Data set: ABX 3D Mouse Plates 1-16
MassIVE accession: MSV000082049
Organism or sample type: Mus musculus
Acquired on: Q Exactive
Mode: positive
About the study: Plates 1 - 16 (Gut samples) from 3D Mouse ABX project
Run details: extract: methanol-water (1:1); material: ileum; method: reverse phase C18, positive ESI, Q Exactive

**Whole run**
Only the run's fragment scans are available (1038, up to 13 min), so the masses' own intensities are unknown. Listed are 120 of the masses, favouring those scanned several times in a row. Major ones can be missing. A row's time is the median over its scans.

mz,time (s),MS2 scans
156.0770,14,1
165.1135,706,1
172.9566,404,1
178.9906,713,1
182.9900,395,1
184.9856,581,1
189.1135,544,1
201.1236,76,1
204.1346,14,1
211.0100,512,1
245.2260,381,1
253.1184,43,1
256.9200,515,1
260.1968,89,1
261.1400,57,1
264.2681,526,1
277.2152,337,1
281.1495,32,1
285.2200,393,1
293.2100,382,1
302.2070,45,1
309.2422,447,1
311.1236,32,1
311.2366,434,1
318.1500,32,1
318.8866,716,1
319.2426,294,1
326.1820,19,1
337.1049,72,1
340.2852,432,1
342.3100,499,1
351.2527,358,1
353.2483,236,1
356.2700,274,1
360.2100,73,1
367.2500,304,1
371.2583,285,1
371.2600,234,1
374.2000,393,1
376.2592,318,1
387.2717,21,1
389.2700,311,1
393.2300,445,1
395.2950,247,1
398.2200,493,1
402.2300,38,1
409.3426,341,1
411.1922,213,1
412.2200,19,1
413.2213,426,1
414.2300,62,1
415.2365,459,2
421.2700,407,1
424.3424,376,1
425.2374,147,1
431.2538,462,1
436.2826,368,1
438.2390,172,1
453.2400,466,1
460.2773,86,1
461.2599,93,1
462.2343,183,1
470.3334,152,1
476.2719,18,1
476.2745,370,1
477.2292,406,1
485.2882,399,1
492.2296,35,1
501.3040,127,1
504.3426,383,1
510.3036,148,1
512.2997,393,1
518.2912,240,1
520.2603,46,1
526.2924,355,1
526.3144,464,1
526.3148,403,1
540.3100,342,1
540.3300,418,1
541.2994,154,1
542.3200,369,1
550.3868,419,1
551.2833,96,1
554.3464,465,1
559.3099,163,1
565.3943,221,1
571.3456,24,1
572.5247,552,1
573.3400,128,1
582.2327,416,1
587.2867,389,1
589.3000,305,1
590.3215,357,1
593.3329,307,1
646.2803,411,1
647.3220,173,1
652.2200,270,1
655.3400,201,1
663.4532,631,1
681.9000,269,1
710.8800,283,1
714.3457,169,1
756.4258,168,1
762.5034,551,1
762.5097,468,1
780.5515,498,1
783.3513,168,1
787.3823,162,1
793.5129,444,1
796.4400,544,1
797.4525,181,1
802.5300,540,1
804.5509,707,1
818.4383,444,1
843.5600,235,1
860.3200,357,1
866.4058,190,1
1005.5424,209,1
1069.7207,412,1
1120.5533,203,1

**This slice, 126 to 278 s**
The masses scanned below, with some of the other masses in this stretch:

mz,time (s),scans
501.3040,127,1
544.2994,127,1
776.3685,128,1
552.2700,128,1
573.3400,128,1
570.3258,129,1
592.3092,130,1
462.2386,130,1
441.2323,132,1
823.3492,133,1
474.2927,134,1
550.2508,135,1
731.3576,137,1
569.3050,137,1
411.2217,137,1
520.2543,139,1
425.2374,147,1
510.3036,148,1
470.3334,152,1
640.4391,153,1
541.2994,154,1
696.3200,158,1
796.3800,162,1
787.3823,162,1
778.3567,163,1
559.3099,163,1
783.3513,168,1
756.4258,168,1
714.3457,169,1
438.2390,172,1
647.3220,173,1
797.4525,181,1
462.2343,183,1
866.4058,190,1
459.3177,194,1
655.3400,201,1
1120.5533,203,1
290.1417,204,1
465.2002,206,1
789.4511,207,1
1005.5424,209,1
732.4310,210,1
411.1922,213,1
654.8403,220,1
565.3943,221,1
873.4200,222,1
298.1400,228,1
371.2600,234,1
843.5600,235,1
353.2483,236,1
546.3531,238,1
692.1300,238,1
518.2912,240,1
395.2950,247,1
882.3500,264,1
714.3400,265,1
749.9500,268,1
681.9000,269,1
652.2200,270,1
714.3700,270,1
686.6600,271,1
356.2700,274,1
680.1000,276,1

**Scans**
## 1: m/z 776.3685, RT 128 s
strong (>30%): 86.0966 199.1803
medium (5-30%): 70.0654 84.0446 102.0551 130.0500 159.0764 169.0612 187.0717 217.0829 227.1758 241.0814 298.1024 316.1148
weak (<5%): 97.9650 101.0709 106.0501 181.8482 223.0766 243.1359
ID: Fragments with one fitting formula: 159.0764 C6H11N2O3+, 130.0500 C5H8NO3+, 102.0551 C4H8NO2+, 86.0966 C5H12N+, 84.0446 C4H6NO+, 70.0654 C4H8N+. Often a marker: 86.0966 (leucine or isoleucine immonium); isomers are possible.

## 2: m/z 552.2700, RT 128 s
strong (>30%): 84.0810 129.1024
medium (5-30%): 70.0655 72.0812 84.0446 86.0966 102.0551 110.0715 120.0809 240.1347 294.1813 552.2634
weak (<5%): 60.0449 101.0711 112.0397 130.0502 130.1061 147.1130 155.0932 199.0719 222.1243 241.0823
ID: Fragments with one fitting formula: 129.1024 C6H13N2O+, 120.0809 C8H10N+, 102.0551 C4H8NO2+, 86.0966 C5H12N+, 84.0810 C5H10N+, 84.0446 C4H6NO+, 72.0812 C4H10N+, 70.0655 C4H8N+. Often a marker: 84.0810 (lysine or pipecolate immonium); isomers are possible. Ranked ion formulas (unconfirmed): C30H38N3O7+ 0.09.

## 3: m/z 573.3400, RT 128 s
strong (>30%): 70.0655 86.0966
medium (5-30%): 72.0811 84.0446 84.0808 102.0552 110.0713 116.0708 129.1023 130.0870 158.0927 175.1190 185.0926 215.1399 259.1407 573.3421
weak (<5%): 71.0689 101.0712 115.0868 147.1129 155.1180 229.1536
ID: Fragments with one fitting formula: 130.0870 C6H12NO2+, 129.1023 C6H13N2O+, 116.0708 C5H10NO2+, 110.0713 C5H8N3+, 102.0552 C4H8NO2+, 86.0966 C5H12N+, 84.0808 C5H10N+, 84.0446 C4H6NO+, 72.0811 C4H10N+, 70.0655 C4H8N+. Often a marker: 110.0713 (histidine immonium), 86.0966 (leucine or isoleucine immonium), 84.0808 (lysine or pipecolate immonium); isomers are possible.

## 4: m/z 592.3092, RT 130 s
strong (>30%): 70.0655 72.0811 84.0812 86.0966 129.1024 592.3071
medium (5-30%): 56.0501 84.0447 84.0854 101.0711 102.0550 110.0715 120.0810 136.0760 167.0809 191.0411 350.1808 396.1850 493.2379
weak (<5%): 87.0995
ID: C25H43N7NaO8+; most likely C25H43N7O8 as [M+Na]+. No structure assigned. Estimated probability 0.82. Likely class: Polypeptides. Another ion of the same compound would help confirm this.
Assigned peaks: 56.0501: C3H6N+; 70.0655: C4H8N+; 72.0811: C4H10N+; 84.0447: C4H6NO+; 84.0812: C5H10N+; 86.0966: C5H12N+; 101.0711: C4H9N2O+; 102.0550: C4H8NO2+; 110.0715: C5H8N3+; 120.0810: C8H10N+; 129.1024: C6H13N2O+; 136.0760: C8H10NO+; 167.0809: C8H11N2O2+; 191.0411: C4H7N4O5+; 493.2379: C20H34N6NaO7+ (C5H9NO lost); 592.3071: C25H43N7NaO8+ (precursor)

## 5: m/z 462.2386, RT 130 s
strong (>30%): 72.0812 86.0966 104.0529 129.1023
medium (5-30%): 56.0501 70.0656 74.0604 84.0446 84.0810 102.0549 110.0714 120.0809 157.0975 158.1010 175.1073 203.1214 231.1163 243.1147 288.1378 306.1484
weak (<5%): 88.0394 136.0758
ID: Ion formula probably C19H36N5O6S+. Estimated probability 0.53.
Assigned peaks: 56.0501: C3H6N+; 70.0656: C4H8N+; 72.0812: C4H10N+; 74.0604: C3H8NO+; 84.0446: C4H6NO+; 84.0810: C5H10N+; 86.0966: C5H12N+; 88.0394: C3H6NO2+; 102.0549: C4H8NO2+; 104.0529: C4H10NS+; 110.0714: C5H8N3+; 120.0809: C8H10N+; 129.1023: C6H13N2O+; 136.0758: C8H10NO+; 157.0975: C7H13N2O2+; 175.1073: C7H15N2O3+; 203.1214: C9H19N2OS+; 243.1147: C9H17N5OS+•; 288.1378: C12H22N3O3S+ (C7H14N2O3 lost); 306.1484: C12H24N3O4S+ (C7H12N2O2 lost)

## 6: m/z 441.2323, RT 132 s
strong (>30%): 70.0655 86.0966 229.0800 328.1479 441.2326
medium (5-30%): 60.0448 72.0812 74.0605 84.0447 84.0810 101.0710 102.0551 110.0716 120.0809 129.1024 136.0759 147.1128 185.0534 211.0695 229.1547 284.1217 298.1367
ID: Ion formula probably C18H34N4NaO7+. Estimated probability 0.51.
Assigned peaks: 60.0448: C2H6NO+; 70.0655: C4H8N+; 72.0812: C4H10N+; 74.0605: C3H8NO+; 84.0447: C4H6NO+; 84.0810: C5H10N+; 86.0966: C5H12N+; 101.0710: C4H9N2O+; 102.0551: C4H8NO2+; 110.0716: C5H8N3+; 120.0809: C8H10N+; 129.1024: C6H13N2O+; 136.0759: C8H10NO+; 147.1128: C6H15N2O2+; 185.0534: C5H10N2NaO4+; 211.0695: C7H12N2NaO4+; 229.0800: C7H14N2NaO5+; 229.1547: C11H21N2O3+; 284.1217: C10H19N3NaO5+ (C8H15NO2 lost); 298.1367: C11H21N3NaO5+ (C7H13NO2 lost); 328.1479: C12H23N3NaO6+ (C6H11NO lost); 441.2326: C18H34N4NaO7+ (precursor)

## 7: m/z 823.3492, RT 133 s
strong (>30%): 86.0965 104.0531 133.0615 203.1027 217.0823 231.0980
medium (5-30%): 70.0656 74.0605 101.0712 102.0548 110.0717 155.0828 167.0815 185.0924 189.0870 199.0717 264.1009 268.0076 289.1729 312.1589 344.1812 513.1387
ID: C32H55N8O15S+; most likely C32H54N8O15S as [M+H]+. No structure assigned. Estimated probability 0.89. Likely class: Carboxylic acids and derivatives.
Assigned peaks: 70.0656: C4H8N+; 74.0605: C3H8NO+; 86.0965: C5H12N+; 101.0712: C4H9N2O+; 102.0548: C4H8NO2+; 104.0531: C4H10NS+; 110.0717: C5H8N3+; 133.0615: C4H9N2O3+; 189.0870: C7H13N2O4+; 203.1027: C8H15N2O4+

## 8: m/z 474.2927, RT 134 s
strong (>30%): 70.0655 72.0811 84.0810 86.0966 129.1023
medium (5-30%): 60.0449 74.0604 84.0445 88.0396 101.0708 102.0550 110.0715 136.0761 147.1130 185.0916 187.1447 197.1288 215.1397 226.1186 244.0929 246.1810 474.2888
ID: C21H40N5O7+; most likely C21H39N5O7 as [M+H]+. No structure assigned. Estimated probability 0.88.
Assigned peaks: 60.0449: C2H6NO+; 70.0655: C4H8N+; 72.0811: C4H10N+; 74.0604: C3H8NO+; 84.0445: C4H6NO+; 84.0810: C5H10N+; 86.0966: C5H12N+; 88.0396: C3H6NO2+; 101.0708: C4H9N2O+; 102.0550: C4H8NO2+; 110.0715: C5H8N3+; 129.1023: C6H13N2O+; 136.0761: C8H10NO+; 147.1130: C6H15N2O2+; 185.0916: C8H13N2O3+; 187.1447: C9H19N2O2+; 197.1288: C10H17N2O2+; 215.1397: C10H19N2O3+; 226.1186: C10H16N3O3+; 244.0929: C9H14N3O5+; 246.1810: C11H24N3O3+; 474.2888: C21H40N5O7+ (precursor)
Structure candidates for C21H39N5O7 [M+H]+, most likely first: 5% CC(C)CC(N)C(=O)NC(CC(=O)O)C(=O)NC(CCCCN)C(=O)NC(C(=O)O)C(C)C (in silico); 5% CC(C)CC(N)C(=O)NC(CC(=O)O)C(=O)NC(C(=O)NC(CCCCN)C(=O)O)C(C)C (in silico); 90% something else

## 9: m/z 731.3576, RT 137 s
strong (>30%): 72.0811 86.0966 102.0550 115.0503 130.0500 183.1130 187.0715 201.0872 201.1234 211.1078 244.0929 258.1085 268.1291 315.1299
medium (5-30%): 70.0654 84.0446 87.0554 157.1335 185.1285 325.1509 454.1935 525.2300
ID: C30H51N8O13+; most likely C30H50N8O13 as [M+H]+. No structure assigned. Estimated probability 0.84. Likely class: Polypeptides.
Assigned peaks: 70.0654: C4H8N+; 72.0811: C4H10N+; 84.0446: C4H6NO+; 86.0966: C5H12N+; 87.0554: C3H7N2O+; 102.0550: C4H8NO2+; 115.0503: C4H7N2O2+; 130.0500: C5H8NO3+; 157.1335: C8H17N2O+; 183.1130: C9H15N2O2+; 185.1285: C9H17N2O2+; 187.0715: C7H11N2O4+; 201.0872: C8H13N2O4+; 201.1234: C9H17N2O3+; 211.1078: C10H15N2O3+; 244.0929: C9H14N3O5+; 258.1085: C10H16N3O5+; 268.1291: C12H18N3O4+

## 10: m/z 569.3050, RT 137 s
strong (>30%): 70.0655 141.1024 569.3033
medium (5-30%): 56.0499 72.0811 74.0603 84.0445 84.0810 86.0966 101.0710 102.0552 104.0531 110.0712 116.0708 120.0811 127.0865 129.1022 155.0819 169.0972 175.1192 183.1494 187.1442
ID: C24H41N8O8+; most likely C24H40N8O8 as [M+H]+. No structure assigned. Estimated probability 0.89. Likely class: Polypeptides.
Assigned peaks: 56.0499: C3H6N+; 70.0655: C4H8N+; 72.0811: C4H10N+; 74.0603: C3H8NO+; 84.0445: C4H6NO+; 84.0810: C5H10N+; 86.0966: C5H12N+; 101.0710: C4H9N2O+; 102.0552: C4H8NO2+; 110.0712: C5H8N3+; 116.0708: C5H10NO2+; 120.0811: C8H10N+; 127.0865: C6H11N2O+; 129.1022: C6H13N2O+; 141.1024: C7H13N2O+; 155.0819: C7H11N2O2+; 169.0972: C8H13N2O2+; 175.1192: C6H15N4O2+; 183.1494: C10H19N2O+; 187.1442: C9H19N2O2+; 569.3033: C24H41N8O8+ (precursor)
Structure candidates for C24H40N8O8 [M+H]+, most likely first: 17% CC(N)C(=O)N1CCCC1C(=O)N1CCCC1C(=O)NC(CCC(=O)O)C(=O)NC(CCCNC(=N)N)C(=O)O (in silico); 83% something else

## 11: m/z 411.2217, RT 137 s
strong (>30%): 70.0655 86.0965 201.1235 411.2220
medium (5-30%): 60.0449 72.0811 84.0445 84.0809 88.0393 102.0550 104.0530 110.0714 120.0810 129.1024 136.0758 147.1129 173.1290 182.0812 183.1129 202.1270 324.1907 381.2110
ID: Ion formula probably C19H31N4O6+. May be an in-source fragment. Estimated probability 0.87.
Assigned peaks: 60.0449: C2H6NO+; 70.0655: C4H8N+; 72.0811: C4H10N+; 84.0445: C4H6NO+; 84.0809: C5H10N+; 86.0965: C5H12N+; 88.0393: C3H6NO2+; 102.0550: C4H8NO2+; 110.0714: C5H8N3+; 120.0810: C8H10N+; 129.1024: C6H13N2O+; 136.0758: C8H10NO+; 147.1129: C6H15N2O2+; 173.1290: C8H17N2O2+; 182.0812: C9H12NO3+; 183.1129: C9H15N2O2+; 201.1235: C9H17N2O3+; 324.1907: C16H26N3O4+ (C3H5NO2 lost); 411.2220: C19H31N4O6+ (precursor)

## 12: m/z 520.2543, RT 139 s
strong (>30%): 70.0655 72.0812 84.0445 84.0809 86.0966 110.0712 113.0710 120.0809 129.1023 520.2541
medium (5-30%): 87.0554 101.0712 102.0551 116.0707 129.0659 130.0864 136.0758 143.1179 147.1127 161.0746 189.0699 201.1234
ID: C20H38N7O7S+; most likely C20H37N7O7S as [M+H]+. No structure assigned. Estimated probability 0.91. Likely class: Polypeptides. This scan alone may not settle the call.
Assigned peaks: 70.0655: C4H8N+; 72.0812: C4H10N+; 84.0445: C4H6NO+; 84.0809: C5H10N+; 86.0966: C5H12N+; 87.0554: C3H7N2O+; 101.0712: C4H9N2O+; 102.0551: C4H8NO2+; 110.0712: C5H8N3+; 113.0710: C5H9N2O+; 116.0707: C5H10NO2+; 120.0809: C8H10N+; 129.0659: C5H9N2O2+; 129.1023: C6H13N2O+; 130.0864: C6H12NO2+; 136.0758: C8H10NO+; 143.1179: C7H15N2O+; 147.1127: C6H15N2O2+; 161.0746: C6H13N2OS+; 201.1234: C9H17N2O3+; 520.2541: C20H38N7O7S+ (precursor)
Structure candidates for C20H37N7O7S [M+H]+, most likely first: 19% CSCCC(NC(=O)CN)C(=O)NCC(=O)NC(CCC(N)=O)C(=O)NC(CCCCN)C(=O)O (in silico); 81% something else

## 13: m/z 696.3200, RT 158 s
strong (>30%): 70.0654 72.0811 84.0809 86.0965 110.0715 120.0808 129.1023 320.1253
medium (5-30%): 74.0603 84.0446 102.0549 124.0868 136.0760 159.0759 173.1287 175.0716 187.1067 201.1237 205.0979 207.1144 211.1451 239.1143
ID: Fragments with one fitting formula: 159.0759 C6H11N2O3+, 136.0760 C8H10NO+, 129.1023 C6H13N2O+, 124.0868 C6H10N3+, 120.0808 C8H10N+, 102.0549 C4H8NO2+, 86.0965 C5H12N+, 84.0809 C5H10N+, 84.0446 C4H6NO+, 74.0603 C3H8NO+, 72.0811 C4H10N+, 70.0654 C4H8N+. Often a marker: 120.0808 (phenylalanine immonium), 86.0965 (leucine or isoleucine immonium), 84.0809 (lysine or pipecolate immonium); isomers are possible.

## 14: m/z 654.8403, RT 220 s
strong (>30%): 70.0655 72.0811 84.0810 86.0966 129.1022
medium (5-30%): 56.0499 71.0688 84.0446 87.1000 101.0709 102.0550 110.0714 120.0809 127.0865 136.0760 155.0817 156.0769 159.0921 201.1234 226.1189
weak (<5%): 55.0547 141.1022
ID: Fragments with one fitting formula: 159.0921 C10H11N2+, 156.0769 C6H10N3O2+, 155.0817 C7H11N2O2+, 136.0760 C8H10NO+, 120.0809 C8H10N+, 110.0714 C5H8N3+, 102.0550 C4H8NO2+, 101.0709 C4H9N2O+, 86.0966 C5H12N+, 84.0810 C5H10N+, 84.0446 C4H6NO+, 72.0811 C4H10N+, 70.0655 C4H8N+, 56.0499 C3H6N+. Often a marker: 120.0809 (phenylalanine immonium), 110.0714 (histidine immonium), 86.0966 (leucine or isoleucine immonium); isomers are possible.

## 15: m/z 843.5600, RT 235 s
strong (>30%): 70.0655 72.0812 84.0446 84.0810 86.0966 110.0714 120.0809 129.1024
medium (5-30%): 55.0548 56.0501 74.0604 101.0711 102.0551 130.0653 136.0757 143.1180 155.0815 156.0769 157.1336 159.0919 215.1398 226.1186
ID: Fragments with one fitting formula: 159.0919 C10H11N2+, 156.0769 C6H10N3O2+, 143.1180 C7H15N2O+, 130.0653 C9H8N+, 129.1024 C6H13N2O+, 120.0809 C8H10N+, 110.0714 C5H8N3+, 102.0551 C4H8NO2+, 101.0711 C4H9N2O+, 86.0966 C5H12N+, 84.0810 C5H10N+, 84.0446 C4H6NO+, 74.0604 C3H8NO+, 72.0812 C4H10N+, 70.0655 C4H8N+, 56.0501 C3H6N+, 55.0548 C4H7+. Often a marker: 159.0919 (tryptophan immonium), 120.0809 (phenylalanine immonium), 110.0714 (histidine immonium); isomers are possible.

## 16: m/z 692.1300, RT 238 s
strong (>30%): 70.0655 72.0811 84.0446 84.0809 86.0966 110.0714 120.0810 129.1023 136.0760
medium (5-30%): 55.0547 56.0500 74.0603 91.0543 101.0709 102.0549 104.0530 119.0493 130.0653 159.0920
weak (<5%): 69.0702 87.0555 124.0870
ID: Precursor ion composition C18H34N3O23S+; no structure assigned.
Assigned peaks: 55.0547: C4H7+; 56.0500: C3H6N+; 69.0702: C5H9+; 70.0655: C4H8N+; 72.0811: C4H10N+; 74.0603: C3H8NO+; 84.0446: C4H6NO+; 84.0809: C5H10N+; 86.0966: C5H12N+; 87.0555: C3H7N2O+; 91.0543: C7H7+; 101.0709: C4H9N2O+; 102.0549: C4H8NO2+; 104.0530: C4H10NS+; 110.0714: C5H8N3+; 119.0493: C8H7O+; 120.0810: C8H10N+; 124.0870: C6H10N3+; 129.1023: C6H13N2O+; 130.0653: C9H8N+; 136.0760: C8H10NO+; 159.0920: C10H11N2+

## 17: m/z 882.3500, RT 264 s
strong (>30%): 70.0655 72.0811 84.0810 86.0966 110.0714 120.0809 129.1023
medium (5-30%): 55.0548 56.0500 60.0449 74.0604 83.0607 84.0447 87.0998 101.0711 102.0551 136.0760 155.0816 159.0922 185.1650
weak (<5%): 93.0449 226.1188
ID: Fragments with one fitting formula: 159.0922 C10H11N2+, 136.0760 C8H10NO+, 129.1023 C6H13N2O+, 120.0809 C8H10N+, 110.0714 C5H8N3+, 102.0551 C4H8NO2+, 101.0711 C4H9N2O+, 86.0966 C5H12N+, 84.0810 C5H10N+, 84.0447 C4H6NO+, 83.0607 C4H7N2+, 74.0604 C3H8NO+, 72.0811 C4H10N+, 70.0655 C4H8N+, 60.0449 C2H6NO+, 56.0500 C3H6N+, 55.0548 C4H7+. Often a marker: 120.0809 (phenylalanine immonium), 110.0714 (histidine immonium), 86.0966 (leucine or isoleucine immonium); isomers are possible.

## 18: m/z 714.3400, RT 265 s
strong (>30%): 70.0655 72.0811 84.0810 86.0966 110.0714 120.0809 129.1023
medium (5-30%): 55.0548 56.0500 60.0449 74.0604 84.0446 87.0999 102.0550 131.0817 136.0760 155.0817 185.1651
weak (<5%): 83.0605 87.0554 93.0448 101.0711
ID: Fragments with one fitting formula: 155.0817 C7H11N2O2+, 136.0760 C8H10NO+, 131.0817 C5H11N2O2+, 129.1023 C6H13N2O+, 120.0809 C8H10N+, 110.0714 C5H8N3+, 102.0550 C4H8NO2+, 86.0966 C5H12N+, 84.0810 C5H10N+, 84.0446 C4H6NO+, 74.0604 C3H8NO+, 72.0811 C4H10N+, 70.0655 C4H8N+, 60.0449 C2H6NO+, 56.0500 C3H6N+, 55.0548 C4H7+. Often a marker: 120.0809 (phenylalanine immonium), 110.0714 (histidine immonium), 86.0966 (leucine or isoleucine immonium); isomers are possible.

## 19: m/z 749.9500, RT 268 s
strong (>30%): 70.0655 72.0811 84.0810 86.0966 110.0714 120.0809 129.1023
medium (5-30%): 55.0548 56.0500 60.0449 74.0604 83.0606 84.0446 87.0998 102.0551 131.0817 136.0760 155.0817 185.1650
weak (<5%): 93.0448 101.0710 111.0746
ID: Fragments with one fitting formula: 155.0817 C7H11N2O2+, 136.0760 C8H10NO+, 131.0817 C5H11N2O2+, 129.1023 C6H13N2O+, 120.0809 C8H10N+, 110.0714 C5H8N3+, 102.0551 C4H8NO2+, 86.0966 C5H12N+, 84.0810 C5H10N+, 84.0446 C4H6NO+, 83.0606 C4H7N2+, 74.0604 C3H8NO+, 72.0811 C4H10N+, 70.0655 C4H8N+, 60.0449 C2H6NO+, 56.0500 C3H6N+, 55.0548 C4H7+. Often a marker: 120.0809 (phenylalanine immonium), 110.0714 (histidine immonium), 86.0966 (leucine or isoleucine immonium); isomers are possible.

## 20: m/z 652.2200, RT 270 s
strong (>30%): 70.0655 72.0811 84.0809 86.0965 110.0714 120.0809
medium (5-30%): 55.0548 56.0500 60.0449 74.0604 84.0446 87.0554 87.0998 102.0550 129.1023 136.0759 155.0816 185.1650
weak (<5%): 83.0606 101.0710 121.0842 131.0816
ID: Fragments with one fitting formula: 155.0816 C7H11N2O2+, 136.0759 C8H10NO+, 129.1023 C6H13N2O+, 120.0809 C8H10N+, 110.0714 C5H8N3+, 102.0550 C4H8NO2+, 87.0554 C3H7N2O+, 86.0965 C5H12N+, 84.0809 C5H10N+, 84.0446 C4H6NO+, 74.0604 C3H8NO+, 72.0811 C4H10N+, 70.0655 C4H8N+, 60.0449 C2H6NO+, 56.0500 C3H6N+, 55.0548 C4H7+. Often a marker: 120.0809 (phenylalanine immonium), 110.0714 (histidine immonium), 86.0965 (leucine or isoleucine immonium); isomers are possible. Ranked ion formulas (unconfirmed): C25H38N3O17+ 0.19.

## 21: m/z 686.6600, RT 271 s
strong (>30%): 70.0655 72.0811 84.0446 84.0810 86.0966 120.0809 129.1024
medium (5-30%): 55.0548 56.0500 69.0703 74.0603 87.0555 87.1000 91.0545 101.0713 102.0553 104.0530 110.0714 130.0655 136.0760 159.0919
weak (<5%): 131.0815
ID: Fragments with one fitting formula: 159.0919 C10H11N2+, 136.0760 C8H10NO+, 130.0655 C9H8N+, 129.1024 C6H13N2O+, 120.0809 C8H10N+, 110.0714 C5H8N3+, 102.0553 C4H8NO2+, 101.0713 C4H9N2O+, 91.0545 C7H7+, 87.0555 C3H7N2O+, 86.0966 C5H12N+, 84.0810 C5H10N+, 84.0446 C4H6NO+, 74.0603 C3H8NO+, 72.0811 C4H10N+, 70.0655 C4H8N+, 69.0703 C5H9+, 56.0500 C3H6N+, 55.0548 C4H7+. Often a marker: 136.0760 (tyrosine immonium), 120.0809 (phenylalanine immonium), 110.0714 (histidine immonium); isomers are possible. Ranked ion formulas (unconfirmed): C41H88N3O2S+ 0.08.

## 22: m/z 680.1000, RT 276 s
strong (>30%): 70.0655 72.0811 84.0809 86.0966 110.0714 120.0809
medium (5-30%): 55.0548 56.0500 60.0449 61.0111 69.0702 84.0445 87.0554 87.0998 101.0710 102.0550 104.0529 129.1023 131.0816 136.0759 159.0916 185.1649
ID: Best formula C20H30N3O19PS as [M+H]+; not identified further.
Assigned peaks: 55.0548: C4H7+; 56.0500: C3H6N+; 60.0449: C2H6NO+; 61.0111: C2H5S+; 69.0702: C5H9+; 70.0655: C4H8N+; 72.0811: C4H10N+; 84.0445: C4H6NO+; 84.0809: C5H10N+; 86.0966: C5H12N+; 87.0554: C3H7N2O+; 101.0710: C4H9N2O+; 102.0550: C4H8NO2+; 104.0529: C4H10NS+; 110.0714: C5H8N3+; 120.0809: C8H10N+; 129.1023: C6H13N2O+; 131.0816: C5H11N2O2+; 136.0759: C8H10NO+; 159.0916: C10H11N2+; 185.1649: C10H21N2O+

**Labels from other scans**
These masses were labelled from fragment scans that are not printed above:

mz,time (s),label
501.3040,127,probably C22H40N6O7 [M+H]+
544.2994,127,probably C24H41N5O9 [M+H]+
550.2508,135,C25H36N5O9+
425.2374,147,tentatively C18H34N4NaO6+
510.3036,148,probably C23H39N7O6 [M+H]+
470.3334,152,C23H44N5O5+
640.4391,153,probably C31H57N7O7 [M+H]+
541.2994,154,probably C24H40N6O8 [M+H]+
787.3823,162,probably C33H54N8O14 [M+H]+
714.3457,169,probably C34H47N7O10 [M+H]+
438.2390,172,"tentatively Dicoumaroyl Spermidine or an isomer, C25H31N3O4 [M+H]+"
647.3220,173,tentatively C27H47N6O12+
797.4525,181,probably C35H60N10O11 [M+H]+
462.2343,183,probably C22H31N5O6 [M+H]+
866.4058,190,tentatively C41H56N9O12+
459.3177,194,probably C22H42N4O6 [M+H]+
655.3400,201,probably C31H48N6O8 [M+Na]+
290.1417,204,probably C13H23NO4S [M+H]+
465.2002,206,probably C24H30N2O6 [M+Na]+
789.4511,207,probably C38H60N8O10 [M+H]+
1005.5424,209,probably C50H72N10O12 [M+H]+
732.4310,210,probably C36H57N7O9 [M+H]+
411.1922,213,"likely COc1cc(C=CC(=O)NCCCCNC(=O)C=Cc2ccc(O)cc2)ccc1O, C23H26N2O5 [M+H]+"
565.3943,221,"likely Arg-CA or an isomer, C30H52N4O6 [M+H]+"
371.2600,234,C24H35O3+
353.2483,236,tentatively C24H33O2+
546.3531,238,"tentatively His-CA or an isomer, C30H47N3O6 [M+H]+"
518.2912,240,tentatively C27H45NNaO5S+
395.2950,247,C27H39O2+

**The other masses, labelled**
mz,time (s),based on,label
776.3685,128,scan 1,no label
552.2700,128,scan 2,no label
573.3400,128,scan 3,no label
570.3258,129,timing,probably [M+H]+ of the molecule that gives 592.3092 (C25H43N7O8)
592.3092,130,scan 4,probably C25H43N7O8 [M+Na]+
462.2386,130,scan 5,tentatively C19H36N5O6S+
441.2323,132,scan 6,tentatively C18H34N4NaO7+
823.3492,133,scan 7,probably C32H54N8O15S [M+H]+
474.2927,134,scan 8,probably C21H39N5O7 [M+H]+
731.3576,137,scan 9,probably C30H50N8O13 [M+H]+
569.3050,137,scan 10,probably C24H40N8O8 [M+H]+
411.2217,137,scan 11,tentatively C19H31N4O6+
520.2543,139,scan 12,probably C20H37N7O7S [M+H]+
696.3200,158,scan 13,no label
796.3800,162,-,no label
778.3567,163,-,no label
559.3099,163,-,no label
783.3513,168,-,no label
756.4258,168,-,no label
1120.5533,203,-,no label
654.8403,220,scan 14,no label
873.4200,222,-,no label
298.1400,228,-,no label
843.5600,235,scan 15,no label
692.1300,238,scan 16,C18H34N3O23S+
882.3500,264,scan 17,no label
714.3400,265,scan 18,no label
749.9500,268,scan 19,no label
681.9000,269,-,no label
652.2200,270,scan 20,no label
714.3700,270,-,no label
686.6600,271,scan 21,no label
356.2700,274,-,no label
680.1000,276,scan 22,probably C20H30N3O19PS [M+H]+

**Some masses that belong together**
- At 130 s, 2 masses probably come from one molecule, C25H43N7O8: 592.3092 [M+Na]+ and 570.3258 [M+H]+.